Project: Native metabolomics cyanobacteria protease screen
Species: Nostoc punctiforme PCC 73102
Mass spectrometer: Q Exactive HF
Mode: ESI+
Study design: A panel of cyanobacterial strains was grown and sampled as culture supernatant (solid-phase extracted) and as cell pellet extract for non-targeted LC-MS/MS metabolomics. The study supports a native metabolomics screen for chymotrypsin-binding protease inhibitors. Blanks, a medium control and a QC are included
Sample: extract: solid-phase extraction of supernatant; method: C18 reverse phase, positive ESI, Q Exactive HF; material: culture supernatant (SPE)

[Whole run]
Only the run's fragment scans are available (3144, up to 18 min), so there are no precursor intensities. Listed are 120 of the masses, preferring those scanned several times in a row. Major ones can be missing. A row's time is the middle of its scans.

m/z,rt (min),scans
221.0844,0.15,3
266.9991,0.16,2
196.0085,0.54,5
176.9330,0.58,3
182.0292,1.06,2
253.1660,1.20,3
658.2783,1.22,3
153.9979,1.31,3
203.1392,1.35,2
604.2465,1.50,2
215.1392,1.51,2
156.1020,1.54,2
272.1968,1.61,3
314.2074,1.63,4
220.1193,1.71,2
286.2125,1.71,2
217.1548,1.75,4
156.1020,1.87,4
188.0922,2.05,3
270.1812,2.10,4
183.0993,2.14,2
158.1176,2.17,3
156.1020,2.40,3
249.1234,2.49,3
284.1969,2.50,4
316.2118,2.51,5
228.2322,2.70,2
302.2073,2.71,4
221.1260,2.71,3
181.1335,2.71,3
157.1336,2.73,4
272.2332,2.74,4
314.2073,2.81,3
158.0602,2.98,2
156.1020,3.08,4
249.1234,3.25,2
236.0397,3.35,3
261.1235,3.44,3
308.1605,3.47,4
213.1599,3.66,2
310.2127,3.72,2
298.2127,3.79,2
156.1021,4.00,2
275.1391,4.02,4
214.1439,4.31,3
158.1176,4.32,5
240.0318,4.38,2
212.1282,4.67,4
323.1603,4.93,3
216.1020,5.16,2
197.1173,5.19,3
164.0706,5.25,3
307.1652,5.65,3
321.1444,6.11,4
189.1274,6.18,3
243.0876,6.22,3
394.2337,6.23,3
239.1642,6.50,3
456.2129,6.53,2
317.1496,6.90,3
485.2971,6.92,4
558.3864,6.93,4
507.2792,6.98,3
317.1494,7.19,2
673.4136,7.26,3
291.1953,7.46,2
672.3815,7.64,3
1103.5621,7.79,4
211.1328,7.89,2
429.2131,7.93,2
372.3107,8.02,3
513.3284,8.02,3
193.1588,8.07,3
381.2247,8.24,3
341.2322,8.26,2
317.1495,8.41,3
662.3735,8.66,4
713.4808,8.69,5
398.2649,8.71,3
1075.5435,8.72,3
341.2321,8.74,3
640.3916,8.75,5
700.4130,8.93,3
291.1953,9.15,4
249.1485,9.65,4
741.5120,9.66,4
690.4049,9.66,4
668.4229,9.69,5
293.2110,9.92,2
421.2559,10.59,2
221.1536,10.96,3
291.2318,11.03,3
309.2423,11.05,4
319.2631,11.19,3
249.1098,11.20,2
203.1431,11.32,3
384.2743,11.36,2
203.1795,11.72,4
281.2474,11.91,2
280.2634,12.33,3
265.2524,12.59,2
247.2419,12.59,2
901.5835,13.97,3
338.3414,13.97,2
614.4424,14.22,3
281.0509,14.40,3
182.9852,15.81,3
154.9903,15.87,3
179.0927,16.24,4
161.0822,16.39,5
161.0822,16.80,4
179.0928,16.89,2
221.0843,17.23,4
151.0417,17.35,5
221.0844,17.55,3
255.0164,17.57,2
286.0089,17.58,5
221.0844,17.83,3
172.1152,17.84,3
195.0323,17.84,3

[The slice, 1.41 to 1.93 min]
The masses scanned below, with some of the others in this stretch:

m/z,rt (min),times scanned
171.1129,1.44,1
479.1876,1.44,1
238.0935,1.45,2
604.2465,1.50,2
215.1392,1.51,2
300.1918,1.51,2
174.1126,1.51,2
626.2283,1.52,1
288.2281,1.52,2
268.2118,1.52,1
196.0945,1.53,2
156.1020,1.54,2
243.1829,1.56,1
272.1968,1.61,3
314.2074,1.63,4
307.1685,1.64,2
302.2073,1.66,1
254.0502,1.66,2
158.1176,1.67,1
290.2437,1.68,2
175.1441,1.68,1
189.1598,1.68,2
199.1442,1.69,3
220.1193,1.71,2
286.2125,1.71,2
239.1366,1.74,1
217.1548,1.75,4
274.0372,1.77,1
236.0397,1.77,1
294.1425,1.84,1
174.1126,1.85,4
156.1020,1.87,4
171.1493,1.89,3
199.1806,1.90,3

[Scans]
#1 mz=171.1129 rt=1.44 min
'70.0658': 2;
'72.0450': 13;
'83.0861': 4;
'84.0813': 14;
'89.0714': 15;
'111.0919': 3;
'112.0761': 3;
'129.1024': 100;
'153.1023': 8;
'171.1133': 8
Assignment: Likely formula C8H14N2O2 ([M+H]+, ion C8H15N2O2+). Confidence 0.94. Likely class: Carboxylic acids and derivatives.
Possible structures (probability):
- 0.35 N-(2-oxoazepan-3-yl)acetamide, CC(=O)NC1CCCCNC1=O as [M+H]+
- 0.13 N-[(3R)-1-methyl-2-oxopiperidin-3-yl]acetamide, CC(=O)NC1CCCN(C)C1=O as [M+H]+
- 0.07 N-alpha-acetyllysine, CC(=O)NC(CCCCN)C(=O)O as [M+H-H2O]+
- 0.45 none of these
Peak assignments:
- 72.0450 C3H6NO+ loss of C5H9NO
- 84.0813 C5H10N+ loss of C3H5NO2
- 89.0714 C3H9N2O+ loss of C5H6O
- 129.1024 C6H13N2O+ loss of C2H2O
- 153.1023 C8H13N2O+ loss of H2O
- 171.1133 precursor

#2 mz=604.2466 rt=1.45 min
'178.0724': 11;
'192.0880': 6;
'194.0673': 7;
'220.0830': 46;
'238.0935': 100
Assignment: No annotation.

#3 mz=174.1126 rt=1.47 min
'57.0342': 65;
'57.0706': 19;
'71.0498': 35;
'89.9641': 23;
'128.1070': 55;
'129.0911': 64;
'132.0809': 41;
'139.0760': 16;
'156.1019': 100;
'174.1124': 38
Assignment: Likely formula C8H15NO3 ([M+H]+, ion C8H16NO3+). Confidence 0.83.
Peak assignments:
- 57.0342 C3H5O+ loss of C5H11NO2
- 57.0706 C4H9+ loss of C4H7NO3
- 71.0498 C4H7O+ loss of C4H9NO2
- 128.1070 C7H14NO+ loss of CH2O2
- 129.0911 C7H13O2+ loss of CH3NO
- 139.0760 C8H11O2+ loss of H2O + NH3
- 156.1019 C8H14NO2+ loss of H2O
- 174.1124 precursor

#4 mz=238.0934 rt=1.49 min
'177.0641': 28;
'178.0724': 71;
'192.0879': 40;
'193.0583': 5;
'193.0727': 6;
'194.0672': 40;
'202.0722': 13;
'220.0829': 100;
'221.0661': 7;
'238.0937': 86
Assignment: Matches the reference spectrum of Biopterin. Formula C9H11N5O3, ion [M+H]+, structure c1(N)nc(=O)c2nc(C(O)C(C)O)cnc2[nH]1. Regioisomers cannot be ruled out by MS2. Class: Pteridines and derivatives.
Peak assignments:
- 177.0641 C7H7N5O+•
- 178.0724 C7H8N5O+ loss of C2H4O2
- 192.0879 C8H10N5O+ loss of CH2O2
- 193.0727 C8H9N4O2+ loss of CH3NO
- 194.0672 C7H8N5O2+ loss of C2H4O
- 202.0722 C9H8N5O+ loss of 2 H2O
- 220.0829 C9H10N5O2+ loss of H2O
- 238.0937 precursor

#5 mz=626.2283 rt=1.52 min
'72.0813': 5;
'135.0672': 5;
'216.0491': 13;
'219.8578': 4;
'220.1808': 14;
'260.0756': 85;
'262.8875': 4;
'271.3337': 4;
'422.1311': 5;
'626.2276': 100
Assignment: By mass alone: 135.0672 C6H7N4+, 72.0813 C4H10N+.

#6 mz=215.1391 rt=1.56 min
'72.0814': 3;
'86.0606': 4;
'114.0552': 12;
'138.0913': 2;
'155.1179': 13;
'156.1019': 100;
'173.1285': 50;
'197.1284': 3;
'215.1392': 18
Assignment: Ion formula C10H19N2O3+; adduct and structure open. Confidence 1.00.
Peak assignments:
- 114.0552 C5H8NO2+ loss of C5H11NO
- 155.1179 C8H15N2O+ loss of C2H4O2
- 156.1019 C8H14NO2+ loss of C2H5NO
- 173.1285 C8H17N2O2+ loss of C2H2O
- 215.1392 precursor

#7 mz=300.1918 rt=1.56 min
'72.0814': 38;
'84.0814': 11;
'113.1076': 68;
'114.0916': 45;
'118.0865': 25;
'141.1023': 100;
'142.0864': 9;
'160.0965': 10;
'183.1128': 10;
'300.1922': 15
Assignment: Likely formula C14H25N3O4 ([M+H]+, ion C14H26N3O4+). Confidence 0.87. Likely class: Carboxylic acids and derivatives.
Peak assignments:
- 72.0814 C4H10N+
- 84.0814 C5H10N+
- 113.1076 C6H13N2+ loss of C8H13NO4
- 114.0916 C6H12NO+ loss of C8H14N2O3
- 118.0865 C5H12NO2+ loss of C9H14N2O2
- 141.1023 C7H13N2O+ loss of C7H13NO3
- 142.0864 C7H12NO2+ loss of C7H14N2O2
- 160.0965 C7H14NO3+ loss of C7H12N2O
- 183.1128 C9H15N2O2+ loss of C5H11NO2
- 300.1922 precursor

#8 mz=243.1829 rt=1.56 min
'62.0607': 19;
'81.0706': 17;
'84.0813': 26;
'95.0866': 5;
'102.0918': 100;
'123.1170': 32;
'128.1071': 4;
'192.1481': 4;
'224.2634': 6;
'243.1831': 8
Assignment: By mass alone: 123.1170 C9H15+, 102.0918 C5H12NO+, 84.0813 C5H10N+, 62.0607 C2H8NO+. Commonly read as 84.0813 (lysine or pipecolate immonium), though other structures fit.

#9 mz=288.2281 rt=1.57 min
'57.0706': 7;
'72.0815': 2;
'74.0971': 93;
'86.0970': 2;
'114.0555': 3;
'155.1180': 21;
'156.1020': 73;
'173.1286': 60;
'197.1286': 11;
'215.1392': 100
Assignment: Tentative composition C14H30N3O3+. This ion alone may not settle the call. Confidence 0.72.
Peak assignments:
- 57.0706 C4H9+
- 74.0971 C4H12N+
- 155.1180 C8H15N2O+ loss of C6H15NO2
- 156.1020 C8H14NO2+ loss of C6H16N2O
- 173.1286 C8H17N2O2+ loss of C6H13NO
- 215.1392 C10H19N2O3+ loss of C4H11N

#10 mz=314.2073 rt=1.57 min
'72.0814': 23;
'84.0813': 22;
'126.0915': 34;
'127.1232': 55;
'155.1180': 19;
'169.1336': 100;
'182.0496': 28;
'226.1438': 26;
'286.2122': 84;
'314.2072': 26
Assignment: Ion formula C15H28N3O4+; adduct and structure open. Confidence 0.99. Likely class: Carboxylic acids and derivatives.
Peak assignments:
- 72.0814 C4H10N+
- 84.0813 C5H10N+
- 126.0915 C7H12NO+ loss of C8H16N2O3
- 127.1232 C7H15N2+ loss of C8H13NO4
- 155.1180 C8H15N2O+ loss of C7H13NO3
- 169.1336 C9H17N2O+ loss of C6H11NO3
- 226.1438 C12H20NO3+ loss of C3H8N2O
- 286.2122 C14H28N3O3+ loss of CO
- 314.2072 precursor

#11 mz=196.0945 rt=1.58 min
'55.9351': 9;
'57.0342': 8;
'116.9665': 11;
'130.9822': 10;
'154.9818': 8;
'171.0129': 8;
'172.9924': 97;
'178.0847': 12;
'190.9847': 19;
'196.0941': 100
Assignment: Ion formula C8H15NNaO3+; adduct and structure open. This ion alone may not settle the call.

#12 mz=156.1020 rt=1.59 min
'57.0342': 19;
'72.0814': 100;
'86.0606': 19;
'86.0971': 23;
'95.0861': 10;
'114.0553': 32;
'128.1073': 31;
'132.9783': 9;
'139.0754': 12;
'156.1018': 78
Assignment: Ion formula C8H14NO2+; adduct and structure open. Confidence 1.00.
Peak assignments:
- 57.0342 C3H5O+ loss of C5H9NO
- 72.0814 C4H10N+ loss of C4H4O2
- 86.0606 C4H8NO+ loss of C4H6O
- 86.0971 C5H12N+ loss of C3H2O2
- 95.0861 C7H11+ loss of CH3NO2
- 114.0553 C5H8NO2+ loss of C3H6
- 128.1073 C7H14NO+ loss of CO
- 139.0754 C8H11O2+ loss of NH3
- 156.1018 precursor

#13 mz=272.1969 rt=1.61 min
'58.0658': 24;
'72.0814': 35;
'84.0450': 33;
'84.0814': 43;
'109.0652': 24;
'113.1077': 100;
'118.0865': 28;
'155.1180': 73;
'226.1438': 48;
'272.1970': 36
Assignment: Likely formula C13H25N3O3 ([M+H]+, ion C13H26N3O3+). Confidence 0.78.
Peak assignments:
- 58.0658 C3H8N+
- 72.0814 C4H10N+
- 84.0450 C4H6NO+ loss of C9H20N2O2
- 84.0814 C5H10N+ loss of C8H16N2O3
- 109.0652 C7H9O+ loss of C6H17N3O2
- 113.1077 C6H13N2+ loss of C7H13NO3
- 118.0865 C5H12NO2+ loss of C8H14N2O
- 155.1180 C8H15N2O+ loss of C5H11NO2
- 226.1438 C12H20NO3+ loss of CH6N2
- 272.1970 precursor

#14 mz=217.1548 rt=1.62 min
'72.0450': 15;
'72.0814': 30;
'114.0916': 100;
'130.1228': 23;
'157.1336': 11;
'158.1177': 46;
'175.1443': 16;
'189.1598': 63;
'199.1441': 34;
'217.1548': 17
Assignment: Ion formula C10H21N2O3+; adduct and structure open. Confidence 1.00. Likely class: Carboxylic acids and derivatives.
Peak assignments:
- 72.0450 C3H6NO+ loss of C7H15NO2
- 72.0814 C4H10N+ loss of C6H11NO3
- 114.0916 C6H12NO+ loss of C4H9NO2
- 130.1228 C7H16NO+ loss of C3H5NO2
- 157.1336 C8H17N2O+ loss of C2H4O2
- 158.1177 C8H16NO2+ loss of C2H5NO
- 175.1443 C8H19N2O2+ loss of C2H2O
- 189.1598 C9H21N2O2+ loss of CO
- 199.1441 C10H19N2O2+ loss of H2O
- 217.1548 precursor

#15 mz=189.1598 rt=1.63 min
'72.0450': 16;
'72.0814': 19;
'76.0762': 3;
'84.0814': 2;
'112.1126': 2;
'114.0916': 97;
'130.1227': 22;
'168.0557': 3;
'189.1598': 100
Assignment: Ion formula C9H21N2O2+; adduct and structure open. Confidence 0.99. Likely class: Carboximidic acids and derivatives.
Peak assignments:
- 72.0450 C3H6NO+ loss of C6H15NO
- 72.0814 C4H10N+ loss of C5H11NO2
- 114.0916 C6H12NO+ loss of C3H9NO
- 130.1227 C7H16NO+ loss of C2H5NO
- 189.1598 precursor

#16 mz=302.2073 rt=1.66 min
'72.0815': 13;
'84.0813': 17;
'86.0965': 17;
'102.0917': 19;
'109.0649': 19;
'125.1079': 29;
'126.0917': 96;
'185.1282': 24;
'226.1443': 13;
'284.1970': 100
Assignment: Likely formula C14H27N3O4 ([M+H]+, ion C14H28N3O4+). Confidence 0.96.
Peak assignments:
- 72.0815 C4H10N+
- 84.0813 C5H10N+
- 86.0965 C5H12N+
- 102.0917 C5H12NO+
- 109.0649 C7H9O+ loss of C7H19N3O3
- 125.1079 C7H13N2+ loss of C7H15NO4
- 126.0917 C7H12NO+ loss of C7H16N2O3
- 185.1282 C9H17N2O2+ loss of C5H11NO2
- 226.1443 C12H20NO3+ loss of C2H8N2O
- 284.1970 C14H26N3O3+ loss of H2O

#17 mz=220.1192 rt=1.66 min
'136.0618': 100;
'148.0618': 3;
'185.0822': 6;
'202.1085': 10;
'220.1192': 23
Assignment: Ion formula C10H14N5O+; adduct and structure open. Confidence 1.00. Likely class: Imidazopyrimidines.
Peak assignments:
- 136.0618 C5H6N5+ loss of C5H8O
- 185.0822 C10H9N4+ loss of H2O + NH3
- 202.1085 C10H12N5+ loss of H2O
- 220.1192 precursor

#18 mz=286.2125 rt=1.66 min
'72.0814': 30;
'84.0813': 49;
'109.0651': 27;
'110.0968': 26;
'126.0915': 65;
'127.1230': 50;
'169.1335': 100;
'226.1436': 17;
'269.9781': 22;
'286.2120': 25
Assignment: Ion formula C14H28N3O3+; adduct and structure open. Confidence 0.95.
Peak assignments:
- 72.0814 C4H10N+
- 84.0813 C5H10N+
- 109.0651 C7H9O+ loss of C7H19N3O2
- 110.0968 C7H12N+ loss of C7H16N2O3
- 126.0915 C7H12NO+ loss of C7H16N2O2
- 127.1230 C7H15N2+ loss of C7H13NO3
- 169.1335 C9H17N2O+ loss of C5H11NO2
- 226.1436 C12H20NO3+ loss of C2H8N2
- 286.2120 precursor

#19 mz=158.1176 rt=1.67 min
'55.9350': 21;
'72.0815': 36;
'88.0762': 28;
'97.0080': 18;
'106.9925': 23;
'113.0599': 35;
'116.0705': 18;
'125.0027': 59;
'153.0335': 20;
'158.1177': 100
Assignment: Tentative composition C8H16NO2+.

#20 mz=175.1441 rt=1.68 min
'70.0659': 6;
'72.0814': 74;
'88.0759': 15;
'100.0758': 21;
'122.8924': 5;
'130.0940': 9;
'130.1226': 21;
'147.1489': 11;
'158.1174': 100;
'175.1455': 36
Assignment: Likely formula C8H18N2O2 ([M+H]+, ion C8H19N2O2+). Confidence 0.92.
Possible structures for C8H18N2O2 [M+H]+ (probability):
- 0.16 CCC(O)C(=O)NCCCCN (in silico)
- 0.06 CC(O)CC(=O)NCCCCN (in silico)
- 0.78 none of these
Peak assignments:
- 70.0659 C4H8N+ loss of C4H11NO2
- 72.0814 C4H10N+ loss of C4H9NO2
- 88.0759 C4H10NO+ loss of C4H9NO
- 100.0758 C5H10NO+ loss of C3H9NO
- 130.1226 C7H16NO+ loss of CH3NO
- 147.1489 C7H19N2O+ loss of CO
- 158.1174 C8H16NO2+ loss of NH3
- 175.1455 precursor

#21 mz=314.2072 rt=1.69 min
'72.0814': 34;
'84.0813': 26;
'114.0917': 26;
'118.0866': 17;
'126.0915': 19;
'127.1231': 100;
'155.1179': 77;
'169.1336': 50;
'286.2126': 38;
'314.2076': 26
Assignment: Ion formula C15H28N3O4+; adduct and structure open. Confidence 0.99. Likely class: Carboxylic acids and derivatives.
Peak assignments:
- 72.0814 C4H10N+
- 84.0813 C5H10N+
- 114.0917 C6H12NO+
- 118.0866 C5H12NO2+ loss of C10H16N2O2
- 126.0915 C7H12NO+ loss of C8H16N2O3
- 127.1231 C7H15N2+ loss of C8H13NO4
- 155.1179 C8H15N2O+ loss of C7H13NO3
- 169.1336 C9H17N2O+ loss of C6H11NO3
- 286.2126 C14H28N3O3+ loss of CO
- 314.2076 precursor

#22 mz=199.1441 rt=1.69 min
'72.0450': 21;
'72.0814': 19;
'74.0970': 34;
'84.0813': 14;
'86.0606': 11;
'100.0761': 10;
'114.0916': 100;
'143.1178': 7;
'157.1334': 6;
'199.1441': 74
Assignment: Ion formula C10H19N2O2+; adduct and structure open. Confidence 0.97.
Peak assignments:
- 72.0450 C3H6NO+ loss of C7H13NO
- 72.0814 C4H10N+ loss of C6H9NO2
- 74.0970 C4H12N+ loss of C6H7NO2
- 84.0813 C5H10N+ loss of C5H9NO2
- 86.0606 C4H8NO+ loss of C6H11NO
- 100.0761 C5H10NO+ loss of C5H9NO
- 114.0916 C6H12NO+ loss of C4H7NO
- 143.1178 C7H15N2O+ loss of C3H4O
- 157.1334 C8H17N2O+ loss of C2H2O
- 199.1441 precursor

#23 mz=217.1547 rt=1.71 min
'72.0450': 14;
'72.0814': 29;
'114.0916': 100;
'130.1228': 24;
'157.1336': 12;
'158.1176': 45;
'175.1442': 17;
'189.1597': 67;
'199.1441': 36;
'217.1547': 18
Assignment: Ion formula C10H21N2O3+; adduct and structure open. Confidence 1.00. Likely class: Carboxylic acids and derivatives.
Peak assignments:
- 72.0450 C3H6NO+ loss of C7H15NO2
- 72.0814 C4H10N+ loss of C6H11NO3
- 114.0916 C6H12NO+ loss of C4H9NO2
- 130.1228 C7H16NO+ loss of C3H5NO2
- 157.1336 C8H17N2O+ loss of C2H4O2
- 158.1176 C8H16NO2+ loss of C2H5NO
- 175.1442 C8H19N2O2+ loss of C2H2O
- 189.1597 C9H21N2O2+ loss of CO
- 199.1441 C10H19N2O2+ loss of H2O
- 217.1547 precursor

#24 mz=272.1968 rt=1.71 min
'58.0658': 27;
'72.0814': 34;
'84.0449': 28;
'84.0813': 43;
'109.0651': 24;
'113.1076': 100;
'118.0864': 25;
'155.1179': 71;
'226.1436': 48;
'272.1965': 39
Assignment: Likely formula C13H25N3O3 ([M+H]+, ion C13H26N3O3+). Confidence 0.78.
Peak assignments:
- 58.0658 C3H8N+
- 72.0814 C4H10N+
- 84.0449 C4H6NO+ loss of C9H20N2O2
- 84.0813 C5H10N+ loss of C8H16N2O3
- 109.0651 C7H9O+ loss of C6H17N3O2
- 113.1076 C6H13N2+ loss of C7H13NO3
- 118.0864 C5H12NO2+ loss of C8H14N2O
- 155.1179 C8H15N2O+ loss of C5H11NO2
- 226.1436 C12H20NO3+ loss of CH6N2
- 272.1965 precursor

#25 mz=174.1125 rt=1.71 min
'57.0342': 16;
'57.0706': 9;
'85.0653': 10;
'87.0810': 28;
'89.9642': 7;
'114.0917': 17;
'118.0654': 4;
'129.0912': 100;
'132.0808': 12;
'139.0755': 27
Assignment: Ion formula C8H16NO3+; adduct and structure open. Confidence 0.99.
Peak assignments:
- 57.0342 C3H5O+ loss of C5H11NO2
- 57.0706 C4H9+ loss of C4H7NO3
- 85.0653 C5H9O+ loss of C3H7NO2
- 87.0810 C5H11O+ loss of C3H5NO2
- 114.0917 C6H12NO+ loss of C2H4O2
- 129.0912 C7H13O2+ loss of CH3NO
- 139.0755 C8H11O2+ loss of H2O + NH3

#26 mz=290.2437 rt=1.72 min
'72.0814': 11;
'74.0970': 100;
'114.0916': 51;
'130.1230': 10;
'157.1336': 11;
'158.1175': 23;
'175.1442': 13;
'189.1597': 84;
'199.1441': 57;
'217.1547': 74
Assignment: By mass alone: 158.1175 C8H16NO2+, 157.1336 C8H17N2O+, 130.1230 C7H16NO+, 114.0916 C6H12NO+, 74.0970 C4H12N+, 72.0814 C4H10N+. Tentative formulas, best first: C14H32N3O3+, score 0.45.

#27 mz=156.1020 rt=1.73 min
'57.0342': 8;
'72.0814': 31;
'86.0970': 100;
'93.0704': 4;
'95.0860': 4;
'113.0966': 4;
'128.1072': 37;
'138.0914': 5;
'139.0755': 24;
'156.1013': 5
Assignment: Ion formula C8H14NO2+; adduct and structure open. Confidence 1.00.
Peak assignments:
- 57.0342 C3H5O+ loss of C5H9NO
- 72.0814 C4H10N+ loss of C4H4O2
- 86.0970 C5H12N+ loss of C3H2O2
- 128.1072 C7H14NO+ loss of CO
- 138.0914 C8H12NO+ loss of H2O
- 139.0755 C8H11O2+ loss of NH3
- 156.1013 precursor

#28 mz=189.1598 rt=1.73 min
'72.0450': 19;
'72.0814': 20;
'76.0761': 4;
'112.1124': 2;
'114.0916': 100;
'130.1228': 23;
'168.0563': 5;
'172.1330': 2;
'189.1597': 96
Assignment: Ion formula C9H21N2O2+; adduct and structure open. Confidence 0.99. Likely class: Carboximidic acids and derivatives.
Peak assignments:
- 72.0450 C3H6NO+ loss of C6H15NO
- 72.0814 C4H10N+ loss of C5H11NO2
- 114.0916 C6H12NO+ loss of C3H9NO
- 130.1228 C7H16NO+ loss of C2H5NO
- 189.1597 precursor

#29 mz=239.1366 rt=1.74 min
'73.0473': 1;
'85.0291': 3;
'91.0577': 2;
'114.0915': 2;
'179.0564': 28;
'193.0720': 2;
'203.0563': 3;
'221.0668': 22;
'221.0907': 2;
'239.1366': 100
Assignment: Likely formula C10H20N2O3 ([M+Na]+, ion C10H20N2NaO3+). Confidence 0.92. Likely class: Carboxylic acids and derivatives. This ion alone may not settle the call.
Peak assignments:
- 85.0291 C4H5O2+ loss of C6H15N2NaO
- 114.0915 C6H12NO+ loss of C4H8NNaO2
- 239.1366 precursor

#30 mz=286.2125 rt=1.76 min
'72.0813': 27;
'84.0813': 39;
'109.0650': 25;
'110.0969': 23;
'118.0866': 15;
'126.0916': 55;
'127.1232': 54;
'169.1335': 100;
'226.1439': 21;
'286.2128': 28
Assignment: Ion formula C14H28N3O3+; adduct and structure open. Confidence 0.95.
Peak assignments:
- 72.0813 C4H10N+
- 84.0813 C5H10N+
- 109.0650 C7H9O+ loss of C7H19N3O2
- 110.0969 C7H12N+ loss of C7H16N2O3
- 118.0866 C5H12NO2+ loss of C9H16N2O
- 126.0916 C7H12NO+ loss of C7H16N2O2
- 127.1232 C7H15N2+ loss of C7H13NO3
- 169.1335 C9H17N2O+ loss of C5H11NO2
- 226.1439 C12H20NO3+ loss of C2H8N2
- 286.2128 precursor

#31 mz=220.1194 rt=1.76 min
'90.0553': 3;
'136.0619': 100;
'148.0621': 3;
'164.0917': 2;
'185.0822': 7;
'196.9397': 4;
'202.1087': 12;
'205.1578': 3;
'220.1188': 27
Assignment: Ion formula C10H14N5O+; adduct and structure open. Confidence 1.00. Likely class: Imidazopyrimidines.
Peak assignments:
- 136.0619 C5H6N5+ loss of C5H8O
- 185.0822 C10H9N4+ loss of H2O + NH3
- 202.1087 C10H12N5+ loss of H2O
- 220.1188 precursor

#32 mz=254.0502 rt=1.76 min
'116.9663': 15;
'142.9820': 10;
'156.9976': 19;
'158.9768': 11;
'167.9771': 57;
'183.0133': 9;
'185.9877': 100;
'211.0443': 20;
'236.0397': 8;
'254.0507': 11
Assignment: Neutral losses: HNCO to 211.0443, C5H8 to 185.9877.

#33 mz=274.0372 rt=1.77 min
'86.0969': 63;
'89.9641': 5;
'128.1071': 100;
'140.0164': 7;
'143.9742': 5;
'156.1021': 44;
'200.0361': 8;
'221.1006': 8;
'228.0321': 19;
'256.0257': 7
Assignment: Neutral losses: CH2O2 to 228.0321.

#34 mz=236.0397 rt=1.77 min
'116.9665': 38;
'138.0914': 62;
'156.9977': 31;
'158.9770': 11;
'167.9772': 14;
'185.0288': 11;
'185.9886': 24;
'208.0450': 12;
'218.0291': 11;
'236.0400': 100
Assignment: Neutral losses: H2O to 218.0291, CO to 208.0450, C5H8 to 167.9772.

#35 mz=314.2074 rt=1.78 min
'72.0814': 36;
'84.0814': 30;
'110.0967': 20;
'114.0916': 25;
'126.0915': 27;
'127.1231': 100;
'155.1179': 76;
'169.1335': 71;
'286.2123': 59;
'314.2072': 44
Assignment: Ion formula C15H28N3O4+; adduct and structure open. Confidence 0.99. Likely class: Carboxylic acids and derivatives.
Peak assignments:
- 72.0814 C4H10N+
- 84.0814 C5H10N+
- 110.0967 C7H12N+
- 114.0916 C6H12NO+
- 126.0915 C7H12NO+ loss of C8H16N2O3
- 127.1231 C7H15N2+ loss of C8H13NO4
- 155.1179 C8H15N2O+ loss of C7H13NO3
- 169.1335 C9H17N2O+ loss of C6H11NO3
- 286.2123 C14H28N3O3+ loss of CO
- 314.2072 precursor

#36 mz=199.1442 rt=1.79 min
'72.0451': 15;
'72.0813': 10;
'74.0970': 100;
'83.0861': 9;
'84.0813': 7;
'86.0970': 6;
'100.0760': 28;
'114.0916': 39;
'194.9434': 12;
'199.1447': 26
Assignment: Ion formula C10H19N2O2+; adduct and structure open. Confidence 0.97.
Peak assignments:
- 72.0451 C3H6NO+ loss of C7H13NO
- 72.0813 C4H10N+ loss of C6H9NO2
- 74.0970 C4H12N+ loss of C6H7NO2
- 83.0861 C6H11+ loss of C4H8N2O2
- 84.0813 C5H10N+ loss of C5H9NO2
- 86.0970 C5H12N+ loss of C5H7NO2
- 100.0760 C5H10NO+ loss of C5H9NO
- 114.0916 C6H12NO+ loss of C4H7NO
- 199.1447 precursor

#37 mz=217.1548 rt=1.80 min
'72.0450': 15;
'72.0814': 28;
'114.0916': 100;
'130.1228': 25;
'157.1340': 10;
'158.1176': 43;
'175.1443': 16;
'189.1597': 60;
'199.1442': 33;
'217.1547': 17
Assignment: Elutes with scan 29, and the two masses fit one molecule, C10H20N2O3, as [M+Na]+ there and [M+H]+ here. So this ion is probably C10H21N2O3+.
Peak assignments:
- 72.0450 C3H6NO+ loss of C7H15NO2
- 72.0814 C4H10N+ loss of C6H11NO3
- 114.0916 C6H12NO+ loss of C4H9NO2
- 130.1228 C7H16NO+ loss of C3H5NO2
- 157.1340 C8H17N2O+ loss of C2H4O2
- 158.1176 C8H16NO2+ loss of C2H5NO
- 175.1443 C8H19N2O2+ loss of C2H2O
- 189.1597 C9H21N2O2+ loss of CO
- 199.1442 C10H19N2O2+ loss of H2O
- 217.1547 precursor

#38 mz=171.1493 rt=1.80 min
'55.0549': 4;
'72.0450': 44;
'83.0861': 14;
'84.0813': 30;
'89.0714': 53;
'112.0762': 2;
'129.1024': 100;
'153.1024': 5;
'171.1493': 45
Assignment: Likely formula C9H18N2O ([M+H]+, ion C9H19N2O+). Confidence 0.91.
Peak assignments:
- 55.0549 C4H7+ loss of C5H12N2O
- 72.0450 C3H6NO+ loss of C6H13N
- 83.0861 C6H11+ loss of C3H8N2O
- 84.0813 C5H10N+ loss of C4H9NO
- 89.0714 C3H9N2O+ loss of C6H10
- 129.1024 C6H13N2O+ loss of C3H6
- 171.1493 precursor

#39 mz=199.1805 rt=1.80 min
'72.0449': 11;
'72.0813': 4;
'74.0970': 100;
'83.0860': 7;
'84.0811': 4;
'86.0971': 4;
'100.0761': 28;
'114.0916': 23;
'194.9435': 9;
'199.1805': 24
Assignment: Likely formula C11H22N2O ([M+H]+, ion C11H23N2O+). Confidence 0.93. Likely class: Organic carbonic acids and derivatives.
Possible structures for C11H22N2O [M+H]+ (probability):
- 0.20 3-cyclohexyl-1,1-diethylurea, CCN(CC)C(=O)NC1CCCCC1
- 0.80 none of these
Peak assignments:
- 72.0449 C3H6NO+ loss of C8H17N
- 74.0970 C4H12N+ loss of C7H11NO
- 83.0860 C6H11+ loss of C5H12N2O
- 86.0971 C5H12N+ loss of C6H11NO
- 100.0761 C5H10NO+ loss of C6H13N
- 114.0916 C6H12NO+ loss of C5H11N
- 199.1805 precursor

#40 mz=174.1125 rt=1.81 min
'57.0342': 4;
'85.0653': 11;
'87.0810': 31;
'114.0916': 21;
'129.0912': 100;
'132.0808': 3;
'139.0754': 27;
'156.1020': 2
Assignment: Ion formula C8H16NO3+; adduct and structure open. Confidence 0.99.
Peak assignments:
- 57.0342 C3H5O+ loss of C5H11NO2
- 85.0653 C5H9O+ loss of C3H7NO2
- 87.0810 C5H11O+ loss of C3H5NO2
- 114.0916 C6H12NO+ loss of C2H4O2
- 129.0912 C7H13O2+ loss of CH3NO
- 139.0754 C8H11O2+ loss of H2O + NH3

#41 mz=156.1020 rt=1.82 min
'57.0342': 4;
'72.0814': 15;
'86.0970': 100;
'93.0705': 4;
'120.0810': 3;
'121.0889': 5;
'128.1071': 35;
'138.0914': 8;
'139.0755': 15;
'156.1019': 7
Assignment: Ion formula C8H14NO2+; adduct and structure open. Confidence 1.00.
Peak assignments:
- 72.0814 C4H10N+ loss of C4H4O2
- 86.0970 C5H12N+ loss of C3H2O2
- 93.0705 C7H9+ loss of CH5NO2
- 128.1071 C7H14NO+ loss of CO
- 138.0914 C8H12NO+ loss of H2O
- 139.0755 C8H11O2+ loss of NH3
- 156.1019 precursor

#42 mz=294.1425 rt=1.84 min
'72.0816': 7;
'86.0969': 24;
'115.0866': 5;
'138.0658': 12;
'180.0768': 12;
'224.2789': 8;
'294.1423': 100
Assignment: By mass alone: 115.0866 C5H11N2O+, 86.0969 C5H12N+. Commonly read as 86.0969 (leucine or isoleucine immonium), though other structures fit.

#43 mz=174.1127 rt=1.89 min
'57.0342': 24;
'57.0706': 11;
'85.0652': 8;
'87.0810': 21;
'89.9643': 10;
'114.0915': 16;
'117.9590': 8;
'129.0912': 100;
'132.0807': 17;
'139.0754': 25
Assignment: Ion formula C8H16NO3+; adduct and structure open. Confidence 0.99.
Peak assignments:
- 57.0342 C3H5O+ loss of C5H11NO2
- 57.0706 C4H9+ loss of C4H7NO3
- 85.0652 C5H9O+ loss of C3H7NO2
- 87.0810 C5H11O+ loss of C3H5NO2
- 114.0915 C6H12NO+ loss of C2H4O2
- 129.0912 C7H13O2+ loss of CH3NO
- 139.0754 C8H11O2+ loss of H2O + NH3

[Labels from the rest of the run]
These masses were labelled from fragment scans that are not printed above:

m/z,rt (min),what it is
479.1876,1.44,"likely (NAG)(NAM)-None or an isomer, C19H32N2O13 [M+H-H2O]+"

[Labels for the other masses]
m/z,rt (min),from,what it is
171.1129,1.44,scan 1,probably C8H14N2O2 [M+H]+
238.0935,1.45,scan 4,"putatively Biopterin, C9H11N5O3 [M+H]+"
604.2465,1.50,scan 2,not assigned
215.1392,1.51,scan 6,C10H19N2O3+
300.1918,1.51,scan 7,probably C14H25N3O4 [M+H]+
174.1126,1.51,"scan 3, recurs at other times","probably C8H15NO3 [M+H]+ (perhaps background, or a peak's tail)"
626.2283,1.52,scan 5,not assigned
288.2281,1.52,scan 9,tentatively C14H30N3O3+
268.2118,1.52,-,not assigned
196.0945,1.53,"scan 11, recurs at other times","probably C8H15NNaO3+ (perhaps background, or a peak's tail)"
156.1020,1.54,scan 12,C8H14NO2+
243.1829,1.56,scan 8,not assigned
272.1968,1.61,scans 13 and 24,probably C13H25N3O3 [M+H]+
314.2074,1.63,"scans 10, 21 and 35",C15H28N3O4+
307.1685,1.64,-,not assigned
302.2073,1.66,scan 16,probably C14H27N3O4 [M+H]+
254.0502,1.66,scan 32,not assigned
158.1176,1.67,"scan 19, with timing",probably [M+H-NH3]+ of the molecule that gives 175.1441 (C8H18N2O2)
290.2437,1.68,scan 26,not assigned
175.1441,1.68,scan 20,probably C8H18N2O2 [M+H]+
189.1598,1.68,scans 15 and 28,C9H21N2O2+
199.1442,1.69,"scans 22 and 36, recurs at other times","C10H19N2O2+ (perhaps background, or a peak's tail)"
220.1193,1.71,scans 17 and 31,C10H14N5O+
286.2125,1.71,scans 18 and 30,C14H28N3O3+
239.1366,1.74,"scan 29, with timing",probably [M+Na]+ of the molecule that gives 217.1548 (C10H20N2O3)
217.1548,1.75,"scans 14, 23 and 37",probably C10H20N2O3 [M+H]+
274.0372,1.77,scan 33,not assigned
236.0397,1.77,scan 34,not assigned
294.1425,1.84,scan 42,not assigned
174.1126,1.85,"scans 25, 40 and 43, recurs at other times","C8H16NO3+ (perhaps background, or a peak's tail)"
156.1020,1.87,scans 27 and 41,C8H14NO2+
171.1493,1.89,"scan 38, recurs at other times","probably C9H18N2O [M+H]+ (perhaps background, or a peak's tail)"
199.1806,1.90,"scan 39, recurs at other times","probably C11H22N2O [M+H]+ (perhaps background, or a peak's tail)"

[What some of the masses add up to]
- At 1.68 min, 2 masses probably come from one molecule, C8H18N2O2: 175.1441 [M+H]+ and 158.1176 [M+H-NH3]+.
- At 1.75 min, 2 masses probably come from one molecule, C10H20N2O3: 217.1548 [M+H]+ and 239.1366 [M+Na]+.